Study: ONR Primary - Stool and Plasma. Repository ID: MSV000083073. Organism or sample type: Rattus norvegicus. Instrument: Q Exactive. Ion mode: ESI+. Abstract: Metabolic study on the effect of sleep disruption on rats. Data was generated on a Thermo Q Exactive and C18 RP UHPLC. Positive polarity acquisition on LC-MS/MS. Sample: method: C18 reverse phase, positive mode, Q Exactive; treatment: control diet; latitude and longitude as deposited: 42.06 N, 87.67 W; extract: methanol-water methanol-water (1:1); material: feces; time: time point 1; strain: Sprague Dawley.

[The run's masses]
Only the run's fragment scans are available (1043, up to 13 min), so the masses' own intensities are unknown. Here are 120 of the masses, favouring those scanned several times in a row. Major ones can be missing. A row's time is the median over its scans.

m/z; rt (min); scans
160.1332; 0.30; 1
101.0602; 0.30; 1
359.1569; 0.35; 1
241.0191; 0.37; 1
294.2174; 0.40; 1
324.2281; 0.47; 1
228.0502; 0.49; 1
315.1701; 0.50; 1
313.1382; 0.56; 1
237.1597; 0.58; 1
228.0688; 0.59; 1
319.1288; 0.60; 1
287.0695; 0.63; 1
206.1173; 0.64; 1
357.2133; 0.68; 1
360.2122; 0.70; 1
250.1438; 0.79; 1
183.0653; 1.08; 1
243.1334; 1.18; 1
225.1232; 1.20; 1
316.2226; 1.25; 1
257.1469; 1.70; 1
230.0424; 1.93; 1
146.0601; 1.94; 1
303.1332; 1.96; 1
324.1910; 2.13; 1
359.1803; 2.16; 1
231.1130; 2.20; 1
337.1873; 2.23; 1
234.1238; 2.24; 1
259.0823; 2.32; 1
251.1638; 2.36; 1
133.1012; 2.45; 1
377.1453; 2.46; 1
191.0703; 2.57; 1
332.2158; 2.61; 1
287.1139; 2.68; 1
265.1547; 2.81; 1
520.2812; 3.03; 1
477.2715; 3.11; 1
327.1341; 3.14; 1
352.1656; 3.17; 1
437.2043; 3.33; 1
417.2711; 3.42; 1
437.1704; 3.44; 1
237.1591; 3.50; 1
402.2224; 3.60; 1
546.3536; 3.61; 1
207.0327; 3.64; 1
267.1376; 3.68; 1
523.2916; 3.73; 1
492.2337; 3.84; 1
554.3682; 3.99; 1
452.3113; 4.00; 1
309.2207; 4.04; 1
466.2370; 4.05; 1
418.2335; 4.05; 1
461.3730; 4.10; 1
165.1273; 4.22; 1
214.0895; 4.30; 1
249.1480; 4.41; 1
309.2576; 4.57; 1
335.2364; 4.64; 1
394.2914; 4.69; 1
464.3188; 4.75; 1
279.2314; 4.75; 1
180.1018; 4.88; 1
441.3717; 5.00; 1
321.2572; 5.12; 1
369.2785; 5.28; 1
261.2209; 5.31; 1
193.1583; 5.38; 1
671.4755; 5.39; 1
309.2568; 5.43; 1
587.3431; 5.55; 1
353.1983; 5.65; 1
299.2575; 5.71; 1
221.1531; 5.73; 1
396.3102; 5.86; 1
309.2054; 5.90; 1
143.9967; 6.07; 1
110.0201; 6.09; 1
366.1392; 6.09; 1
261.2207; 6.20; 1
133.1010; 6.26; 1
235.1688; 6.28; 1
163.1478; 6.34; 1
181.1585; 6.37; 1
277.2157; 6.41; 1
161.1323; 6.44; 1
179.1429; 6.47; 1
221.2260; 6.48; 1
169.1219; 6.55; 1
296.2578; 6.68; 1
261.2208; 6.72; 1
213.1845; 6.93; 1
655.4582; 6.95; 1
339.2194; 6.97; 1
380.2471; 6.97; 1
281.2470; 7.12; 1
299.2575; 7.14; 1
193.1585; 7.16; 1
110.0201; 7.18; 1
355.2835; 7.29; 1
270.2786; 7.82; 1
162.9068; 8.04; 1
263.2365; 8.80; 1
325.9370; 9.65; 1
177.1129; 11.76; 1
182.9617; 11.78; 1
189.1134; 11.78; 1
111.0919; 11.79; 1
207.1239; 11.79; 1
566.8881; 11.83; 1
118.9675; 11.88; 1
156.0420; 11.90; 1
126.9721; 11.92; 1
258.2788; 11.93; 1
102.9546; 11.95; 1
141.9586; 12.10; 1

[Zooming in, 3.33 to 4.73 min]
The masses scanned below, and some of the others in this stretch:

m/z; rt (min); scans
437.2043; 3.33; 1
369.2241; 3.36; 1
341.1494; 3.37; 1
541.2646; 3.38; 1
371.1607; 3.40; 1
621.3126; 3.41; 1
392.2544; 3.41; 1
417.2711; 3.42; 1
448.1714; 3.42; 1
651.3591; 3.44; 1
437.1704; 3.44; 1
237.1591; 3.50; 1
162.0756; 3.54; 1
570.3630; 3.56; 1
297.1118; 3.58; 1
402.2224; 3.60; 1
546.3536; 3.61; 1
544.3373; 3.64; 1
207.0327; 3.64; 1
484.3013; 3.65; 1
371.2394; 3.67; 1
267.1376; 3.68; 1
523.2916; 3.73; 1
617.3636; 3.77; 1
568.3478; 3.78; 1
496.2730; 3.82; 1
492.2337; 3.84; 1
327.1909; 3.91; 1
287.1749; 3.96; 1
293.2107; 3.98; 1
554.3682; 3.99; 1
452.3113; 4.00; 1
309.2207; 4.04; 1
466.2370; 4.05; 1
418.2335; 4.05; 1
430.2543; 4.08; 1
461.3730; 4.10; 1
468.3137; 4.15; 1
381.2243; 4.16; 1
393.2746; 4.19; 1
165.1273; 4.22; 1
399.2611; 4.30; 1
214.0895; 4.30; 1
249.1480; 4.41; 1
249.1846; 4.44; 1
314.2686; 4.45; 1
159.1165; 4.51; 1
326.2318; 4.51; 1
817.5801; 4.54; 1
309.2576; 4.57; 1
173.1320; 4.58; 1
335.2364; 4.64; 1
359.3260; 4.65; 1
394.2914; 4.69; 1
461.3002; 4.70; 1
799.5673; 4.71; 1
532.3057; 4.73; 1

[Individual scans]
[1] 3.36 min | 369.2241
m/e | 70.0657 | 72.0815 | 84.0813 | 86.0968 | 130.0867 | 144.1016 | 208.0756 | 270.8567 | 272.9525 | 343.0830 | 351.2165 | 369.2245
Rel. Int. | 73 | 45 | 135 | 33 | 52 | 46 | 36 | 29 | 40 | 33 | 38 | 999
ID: Low-mass fragments fit 130.0867 C6H12NO2+, 86.0968 C5H12N+, 84.0813 C5H10N+, 72.0815 C4H10N+, 70.0657 C4H8N+. Often a marker: 86.0968 (leucine or isoleucine immonium), 84.0813 (lysine or pipecolate immonium), 70.0657 (proline immonium); isomers are possible. Formula: undetermined. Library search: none.

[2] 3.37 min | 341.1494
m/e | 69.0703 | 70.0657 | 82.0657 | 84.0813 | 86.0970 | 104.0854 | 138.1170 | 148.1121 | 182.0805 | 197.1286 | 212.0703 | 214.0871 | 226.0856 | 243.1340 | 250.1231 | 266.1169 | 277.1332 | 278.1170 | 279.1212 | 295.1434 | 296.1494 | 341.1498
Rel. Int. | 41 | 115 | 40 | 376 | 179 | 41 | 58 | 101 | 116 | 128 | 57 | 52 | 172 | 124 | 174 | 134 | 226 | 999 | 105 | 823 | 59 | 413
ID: Precursor loses CH2O2 + H2O to 277.1332. Low-mass fragments fit 148.1121 C10H14N+, 86.0970 C5H12N+, 84.0813 C5H10N+, 70.0657 C4H8N+. Often a marker: 86.0970 (leucine or isoleucine immonium), 84.0813 (lysine or pipecolate immonium); isomers are possible. Formula: undetermined. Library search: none.

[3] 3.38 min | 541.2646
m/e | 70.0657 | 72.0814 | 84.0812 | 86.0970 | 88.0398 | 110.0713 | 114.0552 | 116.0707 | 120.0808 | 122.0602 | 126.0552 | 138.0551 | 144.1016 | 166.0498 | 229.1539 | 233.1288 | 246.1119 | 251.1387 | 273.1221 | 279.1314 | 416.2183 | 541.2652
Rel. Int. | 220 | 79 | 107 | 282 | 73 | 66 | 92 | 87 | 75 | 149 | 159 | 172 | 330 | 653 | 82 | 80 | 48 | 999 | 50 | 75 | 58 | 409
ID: Low-mass fragments fit 138.0551 C7H8NO2+, 126.0552 C6H8NO2+, 122.0602 C7H8NO+, 120.0808 C8H10N+, 116.0707 C5H10NO2+, 114.0552 C5H8NO2+, 110.0713 C5H8N3+, 88.0398 C3H6NO2+, 86.0970 C5H12N+, 84.0812 C5H10N+, 72.0814 C4H10N+, 70.0657 C4H8N+. Often a marker: 86.0970 (leucine or isoleucine immonium), 70.0657 (proline immonium); isomers are possible. Formula candidates: C28H37N4O7+ 0.17. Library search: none.

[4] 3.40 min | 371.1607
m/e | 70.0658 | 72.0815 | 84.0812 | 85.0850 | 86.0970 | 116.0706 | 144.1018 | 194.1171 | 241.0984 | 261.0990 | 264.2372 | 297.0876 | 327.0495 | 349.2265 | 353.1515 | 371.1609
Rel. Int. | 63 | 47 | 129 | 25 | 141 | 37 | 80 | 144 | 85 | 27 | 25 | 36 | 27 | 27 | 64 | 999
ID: Ion formula probably C20H23N2O5+.
Peak formulas, by exact mass: 371.1609 C20H23N2O5+ precursor | 297.0876 C16H13N2O4+ (loss of C4H10O) | 261.0990 C14H15NO4+• | 241.0984 C14H13N2O2+ | 194.1171 C11H16NO2+ | 144.1018 C7H14NO2+ | 116.0706 C5H10NO2+ | 86.0970 C5H12N+ | 84.0812 C5H10N+ | 72.0815 C4H10N+ | 70.0658 C4H8N+

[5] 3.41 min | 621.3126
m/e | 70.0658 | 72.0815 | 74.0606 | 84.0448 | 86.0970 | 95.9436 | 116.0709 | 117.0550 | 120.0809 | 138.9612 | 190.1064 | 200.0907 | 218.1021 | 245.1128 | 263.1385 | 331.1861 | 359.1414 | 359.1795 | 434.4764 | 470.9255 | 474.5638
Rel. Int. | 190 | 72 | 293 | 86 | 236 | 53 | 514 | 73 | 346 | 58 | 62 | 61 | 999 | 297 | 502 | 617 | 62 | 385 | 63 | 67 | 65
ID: C30H45N4O10+; most likely C30H44N4O10 as [M+H]+. No structure assigned.
Peak formulas, by exact mass: 359.1414 C10H23N4O10+ | 331.1861 C15H27N2O6+ | 263.1385 C14H19N2O3+ | 245.1128 C10H17N2O5+ | 218.1021 C9H16NO5+ | 120.0809 C8H10N+ | 117.0550 C5H9O3+ | 116.0709 C5H10NO2+ | 86.0970 C5H12N+ | 84.0448 C4H6NO+ | 74.0606 C3H8NO+ | 72.0815 C4H10N+ | 70.0658 C4H8N+

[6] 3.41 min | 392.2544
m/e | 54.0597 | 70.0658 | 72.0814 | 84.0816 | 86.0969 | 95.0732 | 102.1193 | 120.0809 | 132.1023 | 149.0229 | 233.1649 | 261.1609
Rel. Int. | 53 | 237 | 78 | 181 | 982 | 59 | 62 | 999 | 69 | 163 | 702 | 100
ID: C21H34N3O4+; most likely C21H33N3O4 as [M+H]+. No structure assigned.
Structure candidates for C21H33N3O4 [M+H]+, most likely first: Ile-Phe-Ile, CCC(C)C(N)C(=O)NC(Cc1ccccc1)C(=O)NC(C(=O)O)C(C)CC (9%) | Leu-Phe-Ile, CCC(C)C(NC(=O)C(Cc1ccccc1)NC(=O)C(N)CC(C)C)C(=O)O (7%) | Leu-Phe-Leu, CC(C)CC(N)C(=O)NC(Cc1ccccc1)C(=O)NC(CC(C)C)C(=O)O (5%) | Ile-Phe-Leu, CCC(C)C(N)C(=O)NC(Cc1ccccc1)C(=O)NC(CC(C)C)C(=O)O (3%) | other (76%)
Peak formulas, by exact mass: 261.1609 C15H21N2O2+ | 233.1649 C14H21N2O+ | 149.0229 C8H5O3+ | 132.1023 C6H14NO2+ | 120.0809 C8H10N+ | 86.0969 C5H12N+ | 84.0816 C5H10N+ | 72.0814 C4H10N+ | 70.0658 C4H8N+

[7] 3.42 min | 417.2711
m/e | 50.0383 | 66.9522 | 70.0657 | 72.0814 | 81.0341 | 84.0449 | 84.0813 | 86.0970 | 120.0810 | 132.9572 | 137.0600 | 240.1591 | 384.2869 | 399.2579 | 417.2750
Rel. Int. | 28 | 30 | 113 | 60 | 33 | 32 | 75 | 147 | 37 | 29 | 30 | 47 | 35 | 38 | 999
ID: C22H38N2NaO4+; most likely C22H38N2O4 as [M+Na]+. No structure assigned. Another ion of the same compound would help confirm this.
Peak formulas, by exact mass: 417.2750 C22H38N2NaO4+ precursor | 240.1591 C13H22NO3+ | 137.0600 C8H9O2+ | 120.0810 C8H10N+ | 86.0970 C5H12N+ | 84.0813 C5H10N+ | 84.0449 C4H6NO+ | 81.0341 C5H5O+ | 72.0814 C4H10N+ | 70.0657 C4H8N+

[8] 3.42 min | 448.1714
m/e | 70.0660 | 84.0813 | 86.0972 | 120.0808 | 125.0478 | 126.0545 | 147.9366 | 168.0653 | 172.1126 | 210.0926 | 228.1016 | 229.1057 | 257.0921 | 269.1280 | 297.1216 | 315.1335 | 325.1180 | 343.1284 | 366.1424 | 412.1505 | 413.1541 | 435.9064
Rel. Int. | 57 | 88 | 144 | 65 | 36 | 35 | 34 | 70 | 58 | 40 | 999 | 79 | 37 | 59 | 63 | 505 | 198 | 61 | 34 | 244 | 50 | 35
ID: Precursor loses 2 H2O to 412.1505. Low-mass fragments fit 172.1126 C12H14N+, 120.0808 C8H10N+, 86.0972 C5H12N+, 84.0813 C5H10N+. Formula candidates: C21H26N3O8+ 0.13. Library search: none.

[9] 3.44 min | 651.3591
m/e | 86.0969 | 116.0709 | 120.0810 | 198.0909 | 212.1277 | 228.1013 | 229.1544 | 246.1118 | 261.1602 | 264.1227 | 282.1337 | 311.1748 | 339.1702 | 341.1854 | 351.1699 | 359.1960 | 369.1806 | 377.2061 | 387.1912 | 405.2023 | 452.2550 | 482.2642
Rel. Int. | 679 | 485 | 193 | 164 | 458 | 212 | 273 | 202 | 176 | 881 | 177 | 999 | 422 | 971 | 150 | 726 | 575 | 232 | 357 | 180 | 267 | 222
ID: Ion formula probably C32H51N4O10+.
Peak formulas, by exact mass: 482.2642 C24H38N2O8+• | 452.2550 C28H36O5+• | 405.2023 C21H29N2O6+ | 387.1912 C21H27N2O5+ | 369.1806 C21H25N2O4+ | 359.1960 C20H27N2O4+ | 351.1699 C21H23N2O3+ | 341.1854 C20H25N2O3+ | 339.1702 C20H23N2O3+ | 311.1748 C19H23N2O2+ | 282.1337 C14H20NO5+ | 264.1227 C14H18NO4+ | 261.1602 C15H21N2O2+ | 246.1118 C12H14N4O2+• | 229.1544 C11H21N2O3+ | 228.1013 C14H14NO2+ | 212.1277 C11H18NO3+ | 198.0909 C13H12NO+ | 120.0810 C8H10N+ | 116.0709 C5H10NO2+ | 86.0969 C5H12N+

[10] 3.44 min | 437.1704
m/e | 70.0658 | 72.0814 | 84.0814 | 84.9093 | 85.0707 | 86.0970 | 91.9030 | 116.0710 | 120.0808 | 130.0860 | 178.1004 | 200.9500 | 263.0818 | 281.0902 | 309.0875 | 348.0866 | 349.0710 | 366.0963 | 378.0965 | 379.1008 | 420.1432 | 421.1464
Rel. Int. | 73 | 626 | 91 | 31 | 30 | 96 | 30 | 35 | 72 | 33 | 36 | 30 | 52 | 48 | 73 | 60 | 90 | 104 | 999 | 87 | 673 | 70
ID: Ion formula probably C24H25N2O6+.
Peak formulas, by exact mass: 420.1432 C24H22NO6+ (loss of NH3) | 378.0965 C21H16NO6+ (loss of C3H9N) | 349.0710 C20H13O6+ (loss of C4H12N2) | 348.0866 C20H14NO5+ (loss of C4H11NO) | 309.0875 C17H13N2O4+ | 263.0818 C16H11N2O2+ | 120.0808 C8H10N+ | 86.0970 C5H12N+ | 84.0814 C5H10N+ | 72.0814 C4H10N+ | 70.0658 C4H8N+

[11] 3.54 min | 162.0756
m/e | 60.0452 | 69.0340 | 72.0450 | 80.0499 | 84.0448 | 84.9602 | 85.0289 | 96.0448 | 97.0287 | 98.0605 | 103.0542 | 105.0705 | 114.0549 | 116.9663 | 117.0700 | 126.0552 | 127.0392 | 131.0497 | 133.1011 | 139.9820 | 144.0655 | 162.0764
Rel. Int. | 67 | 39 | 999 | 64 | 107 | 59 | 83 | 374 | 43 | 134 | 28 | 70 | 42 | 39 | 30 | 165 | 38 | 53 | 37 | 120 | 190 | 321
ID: The ion is C6H12NO4+. Class: Organooxygen compounds.
Peak formulas, by exact mass: 162.0764 C6H12NO4+ precursor | 144.0655 C6H10NO3+ (loss of H2O) | 126.0552 C6H8NO2+ (loss of 2 H2O) | 114.0549 C5H8NO2+ (loss of CH4O2) | 98.0605 C5H8NO+ (loss of CH2O2 + H2O) | 97.0287 C5H5O2+ | 96.0448 C5H6NO+ | 85.0289 C4H5O2+ (loss of C2H7NO2) | 84.0448 C4H6NO+ (loss of C2H6O3) | 80.0499 C5H6N+ | 72.0450 C3H6NO+ (loss of C3H6O3) | 60.0452 C2H6NO+

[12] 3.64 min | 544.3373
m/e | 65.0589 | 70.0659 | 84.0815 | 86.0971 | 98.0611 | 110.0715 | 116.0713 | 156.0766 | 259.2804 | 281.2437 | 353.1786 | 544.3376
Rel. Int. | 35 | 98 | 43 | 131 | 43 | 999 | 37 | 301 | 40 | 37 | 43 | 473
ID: C30H46N3O6+; most likely C30H45N3O6 as [M+H]+. No structure assigned.
Structure candidates for C30H45N3O6 [M+H]+, most likely first: CC(CCC(=O)NC(Cc1cnc[nH]1)C(=O)O)C1CCC2C3C(O)CC4CC(O)CCC4(C)C3CC(=O)C12C (in silico) (8%) | CC(CCC(=O)NC(Cc1cnc[nH]1)C(=O)O)C1CCC2C3C(=O)C(O)C4CC(O)CCC4(C)C3CCC12C (in silico) (4%) | other (88%)
Peak formulas, by exact mass: 544.3376 C30H46N3O6+ precursor | 156.0766 C6H10N3O2+ | 110.0715 C5H8N3+ | 98.0611 C5H8NO+ | 86.0971 C5H12N+ | 84.0815 C5H10N+ | 70.0659 C4H8N+

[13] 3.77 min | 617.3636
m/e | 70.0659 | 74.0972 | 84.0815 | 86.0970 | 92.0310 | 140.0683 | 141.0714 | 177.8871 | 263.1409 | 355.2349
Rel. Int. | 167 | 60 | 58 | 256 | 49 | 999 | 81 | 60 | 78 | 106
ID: Ion formula probably C31H49N6O7+. This scan alone may not settle the call.

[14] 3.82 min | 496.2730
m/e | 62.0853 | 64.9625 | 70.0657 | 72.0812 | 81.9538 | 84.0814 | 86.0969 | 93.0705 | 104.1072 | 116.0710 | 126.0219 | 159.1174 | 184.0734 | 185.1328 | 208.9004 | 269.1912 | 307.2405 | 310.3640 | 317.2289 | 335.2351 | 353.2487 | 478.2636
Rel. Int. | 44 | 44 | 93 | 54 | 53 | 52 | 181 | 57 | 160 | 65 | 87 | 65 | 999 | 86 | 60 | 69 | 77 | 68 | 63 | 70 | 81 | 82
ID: Formula C24H35F2N5O4 ([M+H]+), rings plus double bonds: 9. No structure assigned.
Peak formulas, by exact mass: 478.2636 C24H34F2N5O3+ (loss of H2O) | 353.2487 C21H34FO3+ | 335.2351 C16H32FN2O4+ | 307.2405 C15H32FN2O3+ | 185.1328 C14H17+ | 116.0710 C5H10NO2+ | 104.1072 C5H14NO+ | 86.0969 C5H12N+ | 84.0814 C5H10N+ | 72.0812 C4H10N+ | 70.0657 C4H8N+

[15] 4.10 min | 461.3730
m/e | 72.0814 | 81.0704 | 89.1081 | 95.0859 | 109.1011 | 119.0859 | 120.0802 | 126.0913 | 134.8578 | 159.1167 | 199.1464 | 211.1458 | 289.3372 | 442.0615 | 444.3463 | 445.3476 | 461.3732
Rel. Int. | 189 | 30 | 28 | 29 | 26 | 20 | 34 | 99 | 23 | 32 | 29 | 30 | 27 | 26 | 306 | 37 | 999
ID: The ion is C28H49N2O3+. Class: Steroids and steroid derivatives.
Structure candidates for C28H48N2O3 [M+H]+, most likely first: CC(=CCC(=O)NCCCCN)C1CCC2C3C(O)CC4CC(O)CCC4(C)C3CCC12C (in silico) (18%) | other (82%)
Peak formulas, by exact mass: 461.3732 C28H49N2O3+ precursor | 444.3463 C28H46NO3+ (loss of NH3) | 159.1167 C12H15+ | 126.0913 C7H12NO+ | 120.0802 C8H10N+ | 119.0859 C9H11+ | 109.1011 C8H13+ | 95.0859 C7H11+ | 89.1081 C4H13N2+ | 81.0704 C6H9+ | 72.0814 C4H10N+

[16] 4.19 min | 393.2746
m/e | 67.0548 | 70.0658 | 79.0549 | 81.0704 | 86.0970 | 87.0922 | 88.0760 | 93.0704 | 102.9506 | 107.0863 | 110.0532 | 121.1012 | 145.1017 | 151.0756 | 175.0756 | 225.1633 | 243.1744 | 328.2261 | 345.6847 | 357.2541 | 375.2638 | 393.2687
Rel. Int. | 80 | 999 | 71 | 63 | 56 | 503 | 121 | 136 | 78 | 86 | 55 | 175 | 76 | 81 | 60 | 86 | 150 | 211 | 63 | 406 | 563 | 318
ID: C22H37N2O4+; most likely C22H36N2O4 as [M+H]+. No structure assigned.
Peak formulas, by exact mass: 375.2638 C22H35N2O3+ (loss of H2O) | 357.2541 C22H33N2O2+ (loss of 2 H2O) | 243.1744 C17H23O+ | 175.0756 C11H11O2+ | 151.0756 C9H11O2+ | 145.1017 C11H13+ | 121.1012 C9H13+ | 107.0863 C8H11+ | 93.0704 C7H9+ | 88.0760 C4H10NO+ | 87.0922 C4H11N2+ | 86.0970 C5H12N+ | 81.0704 C6H9+ | 79.0549 C6H7+ | 70.0658 C4H8N+ | 67.0548 C5H7+

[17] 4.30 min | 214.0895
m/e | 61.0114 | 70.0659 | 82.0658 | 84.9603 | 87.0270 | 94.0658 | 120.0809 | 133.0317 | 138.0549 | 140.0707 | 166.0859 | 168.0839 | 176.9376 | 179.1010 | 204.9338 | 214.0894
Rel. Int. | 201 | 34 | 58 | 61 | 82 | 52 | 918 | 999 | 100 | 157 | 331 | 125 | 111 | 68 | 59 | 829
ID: C10H16NO2S+; most likely C10H15NO2S as [M+H]+. No structure assigned. Class: Carboxylic acids and derivatives.
Peak formulas, by exact mass: 214.0894 C10H16NO2S+ precursor | 168.0839 C9H14NS+ (loss of CH2O2) | 166.0859 C9H12NO2+ (loss of CH4S) | 140.0707 C7H10NO2+ (loss of C3H6S) | 138.0549 C7H8NO2+ (loss of C3H8S) | 133.0317 C5H9O2S+ (loss of C5H7N) | 120.0809 C8H10N+ (loss of C2H6O2S) | 94.0658 C6H8N+ | 87.0270 C4H7S+ | 82.0658 C5H8N+ | 61.0114 C2H5S+

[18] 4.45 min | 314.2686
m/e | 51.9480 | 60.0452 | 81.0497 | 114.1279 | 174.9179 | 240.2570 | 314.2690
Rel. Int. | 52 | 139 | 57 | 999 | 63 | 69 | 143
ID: The ion is C18H36NO3+.
Peak formulas, by exact mass: 314.2690 C18H36NO3+ precursor | 114.1279 C7H16N+ | 60.0452 C2H6NO+

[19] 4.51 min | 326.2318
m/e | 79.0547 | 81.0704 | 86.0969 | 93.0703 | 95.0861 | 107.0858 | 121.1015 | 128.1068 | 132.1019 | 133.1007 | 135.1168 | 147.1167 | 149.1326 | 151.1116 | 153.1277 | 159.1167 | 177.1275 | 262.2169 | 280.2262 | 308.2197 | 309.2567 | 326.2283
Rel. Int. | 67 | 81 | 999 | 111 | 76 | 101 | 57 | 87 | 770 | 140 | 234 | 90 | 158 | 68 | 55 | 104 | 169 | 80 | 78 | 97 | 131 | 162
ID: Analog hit: JA-L-Ile | CCC=CCC1C(=O)CCC1CC(=O)NC(C(=O)O)C(C)CC | [M+H]+ | delta +2.0157 | +H2. Likely C18H31NO4, observed as [M+H]+. The link is tentative.
Peak formulas, by exact mass: 262.2169 C17H28NO+ (loss of CH2O2 + H2O) | 177.1275 C12H17O+ | 153.1277 C10H17O+ | 151.1116 C10H15O+ | 149.1326 C11H17+ | 147.1167 C11H15+ | 135.1168 C10H15+ | 133.1007 C10H13+ | 132.1019 C6H14NO2+ | 128.1068 C7H14NO+ | 121.1015 C9H13+ | 107.0858 C8H11+ | 95.0861 C7H11+ | 93.0703 C7H9+ | 86.0969 C5H12N+ | 81.0704 C6H9+ | 79.0547 C6H7+

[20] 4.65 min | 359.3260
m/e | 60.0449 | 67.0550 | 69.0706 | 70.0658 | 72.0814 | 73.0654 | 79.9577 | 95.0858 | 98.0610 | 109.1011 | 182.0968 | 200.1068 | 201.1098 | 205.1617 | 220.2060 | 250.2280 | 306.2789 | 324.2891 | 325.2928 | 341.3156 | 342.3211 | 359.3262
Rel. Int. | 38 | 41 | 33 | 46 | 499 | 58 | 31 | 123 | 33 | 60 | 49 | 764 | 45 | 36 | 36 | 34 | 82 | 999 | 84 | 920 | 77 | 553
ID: C20H43N2O3+; most likely C20H42N2O3 as [M+H]+. No structure assigned.
Structure candidates for C20H42N2O3 [M+H]+, most likely first: NCCCCNC(=O)CCCCCCCCC(O)CCCCCCO (in silico) (9%) | NCCCCNC(=O)CCCCCCCC(O)CCCCCCCO (in silico) (7%) | other (84%)
Peak formulas, by exact mass: 359.3262 C20H43N2O3+ precursor | 341.3156 C20H41N2O2+ (loss of H2O) | 324.2891 C20H38NO2+ (loss of H2O + NH3) | 306.2789 C20H36NO+ (loss of 2 H2O + NH3) | 109.1011 C8H13+ | 95.0858 C7H11+ | 73.0654 C4H9O+ | 72.0814 C4H10N+ | 70.0658 C4H8N+ | 67.0550 C5H7+

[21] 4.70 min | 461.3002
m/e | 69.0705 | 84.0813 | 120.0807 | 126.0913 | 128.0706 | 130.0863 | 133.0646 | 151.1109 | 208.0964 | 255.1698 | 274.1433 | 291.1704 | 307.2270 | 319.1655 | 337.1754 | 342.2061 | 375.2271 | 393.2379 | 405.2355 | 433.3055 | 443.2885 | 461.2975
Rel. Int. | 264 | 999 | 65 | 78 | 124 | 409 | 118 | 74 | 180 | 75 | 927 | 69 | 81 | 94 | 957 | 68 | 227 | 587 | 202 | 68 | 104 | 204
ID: C26H41N2O5+; most likely C26H40N2O5 as [M+H]+. No structure assigned.
Peak formulas, by exact mass: 461.2975 C26H41N2O5+ precursor | 433.3055 C25H41N2O4+ (loss of CO) | 393.2379 C21H33N2O5+ (loss of C5H8) | 375.2271 C21H31N2O4+ (loss of C5H10O) | 342.2061 C21H28NO3+ | 337.1754 C17H25N2O5+ | 319.1655 C17H23N2O4+ | 307.2270 C19H31O3+ | 291.1704 C16H23N2O3+ | 274.1433 C16H20NO3+ | 255.1698 C13H23N2O3+ | 208.0964 C11H14NO3+ | 133.0646 C9H9O+ | 130.0863 C6H12NO2+ | 128.0706 C6H10NO2+ | 126.0913 C7H12NO+ | 120.0807 C8H10N+ | 84.0813 C5H10N+ | 69.0705 C5H9+

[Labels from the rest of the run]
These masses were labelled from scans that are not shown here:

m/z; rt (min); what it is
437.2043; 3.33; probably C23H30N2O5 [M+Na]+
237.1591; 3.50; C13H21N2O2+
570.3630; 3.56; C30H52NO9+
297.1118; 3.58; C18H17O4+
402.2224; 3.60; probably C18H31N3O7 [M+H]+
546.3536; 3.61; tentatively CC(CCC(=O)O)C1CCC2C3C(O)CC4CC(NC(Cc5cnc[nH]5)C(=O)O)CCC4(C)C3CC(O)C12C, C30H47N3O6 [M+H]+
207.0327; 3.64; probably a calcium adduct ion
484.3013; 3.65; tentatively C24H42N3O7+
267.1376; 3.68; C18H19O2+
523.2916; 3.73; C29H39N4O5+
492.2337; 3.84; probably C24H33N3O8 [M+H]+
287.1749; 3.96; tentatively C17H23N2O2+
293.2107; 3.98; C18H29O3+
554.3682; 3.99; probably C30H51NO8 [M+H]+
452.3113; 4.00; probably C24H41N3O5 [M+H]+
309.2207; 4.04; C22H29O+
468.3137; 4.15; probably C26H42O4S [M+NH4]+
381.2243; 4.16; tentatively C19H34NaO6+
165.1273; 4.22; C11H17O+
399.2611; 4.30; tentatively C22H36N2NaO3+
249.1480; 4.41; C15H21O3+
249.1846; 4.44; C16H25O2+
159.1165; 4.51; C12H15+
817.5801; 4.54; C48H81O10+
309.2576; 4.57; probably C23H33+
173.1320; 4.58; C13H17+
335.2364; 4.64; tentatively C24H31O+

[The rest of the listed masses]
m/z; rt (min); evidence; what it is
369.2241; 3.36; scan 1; no label
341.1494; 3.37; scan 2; no label
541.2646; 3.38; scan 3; no label
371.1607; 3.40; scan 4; tentatively C20H23N2O5+
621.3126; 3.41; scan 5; probably C30H44N4O10 [M+H]+
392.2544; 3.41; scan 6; probably C21H33N3O4 [M+H]+
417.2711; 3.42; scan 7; probably C22H38N2O4 [M+Na]+
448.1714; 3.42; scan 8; no label
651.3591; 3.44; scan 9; tentatively C32H51N4O10+
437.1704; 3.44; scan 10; tentatively C24H25N2O6+
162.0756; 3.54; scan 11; C6H12NO4+
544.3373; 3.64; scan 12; probably C30H45N3O6 [M+H]+
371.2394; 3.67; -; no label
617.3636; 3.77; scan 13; tentatively C31H49N6O7+
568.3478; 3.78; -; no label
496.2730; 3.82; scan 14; probably C24H35F2N5O4 [M+H]+
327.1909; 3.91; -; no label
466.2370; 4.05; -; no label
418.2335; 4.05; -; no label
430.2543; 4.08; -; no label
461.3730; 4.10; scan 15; C28H49N2O3+
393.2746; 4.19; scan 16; probably C22H36N2O4 [M+H]+
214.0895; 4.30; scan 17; probably C10H15NO2S [M+H]+
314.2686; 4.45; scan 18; C18H36NO3+
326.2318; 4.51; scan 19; probably C18H31NO4 [M+H]+
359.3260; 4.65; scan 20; probably C20H42N2O3 [M+H]+
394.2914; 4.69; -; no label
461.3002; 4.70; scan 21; probably C26H40N2O5 [M+H]+
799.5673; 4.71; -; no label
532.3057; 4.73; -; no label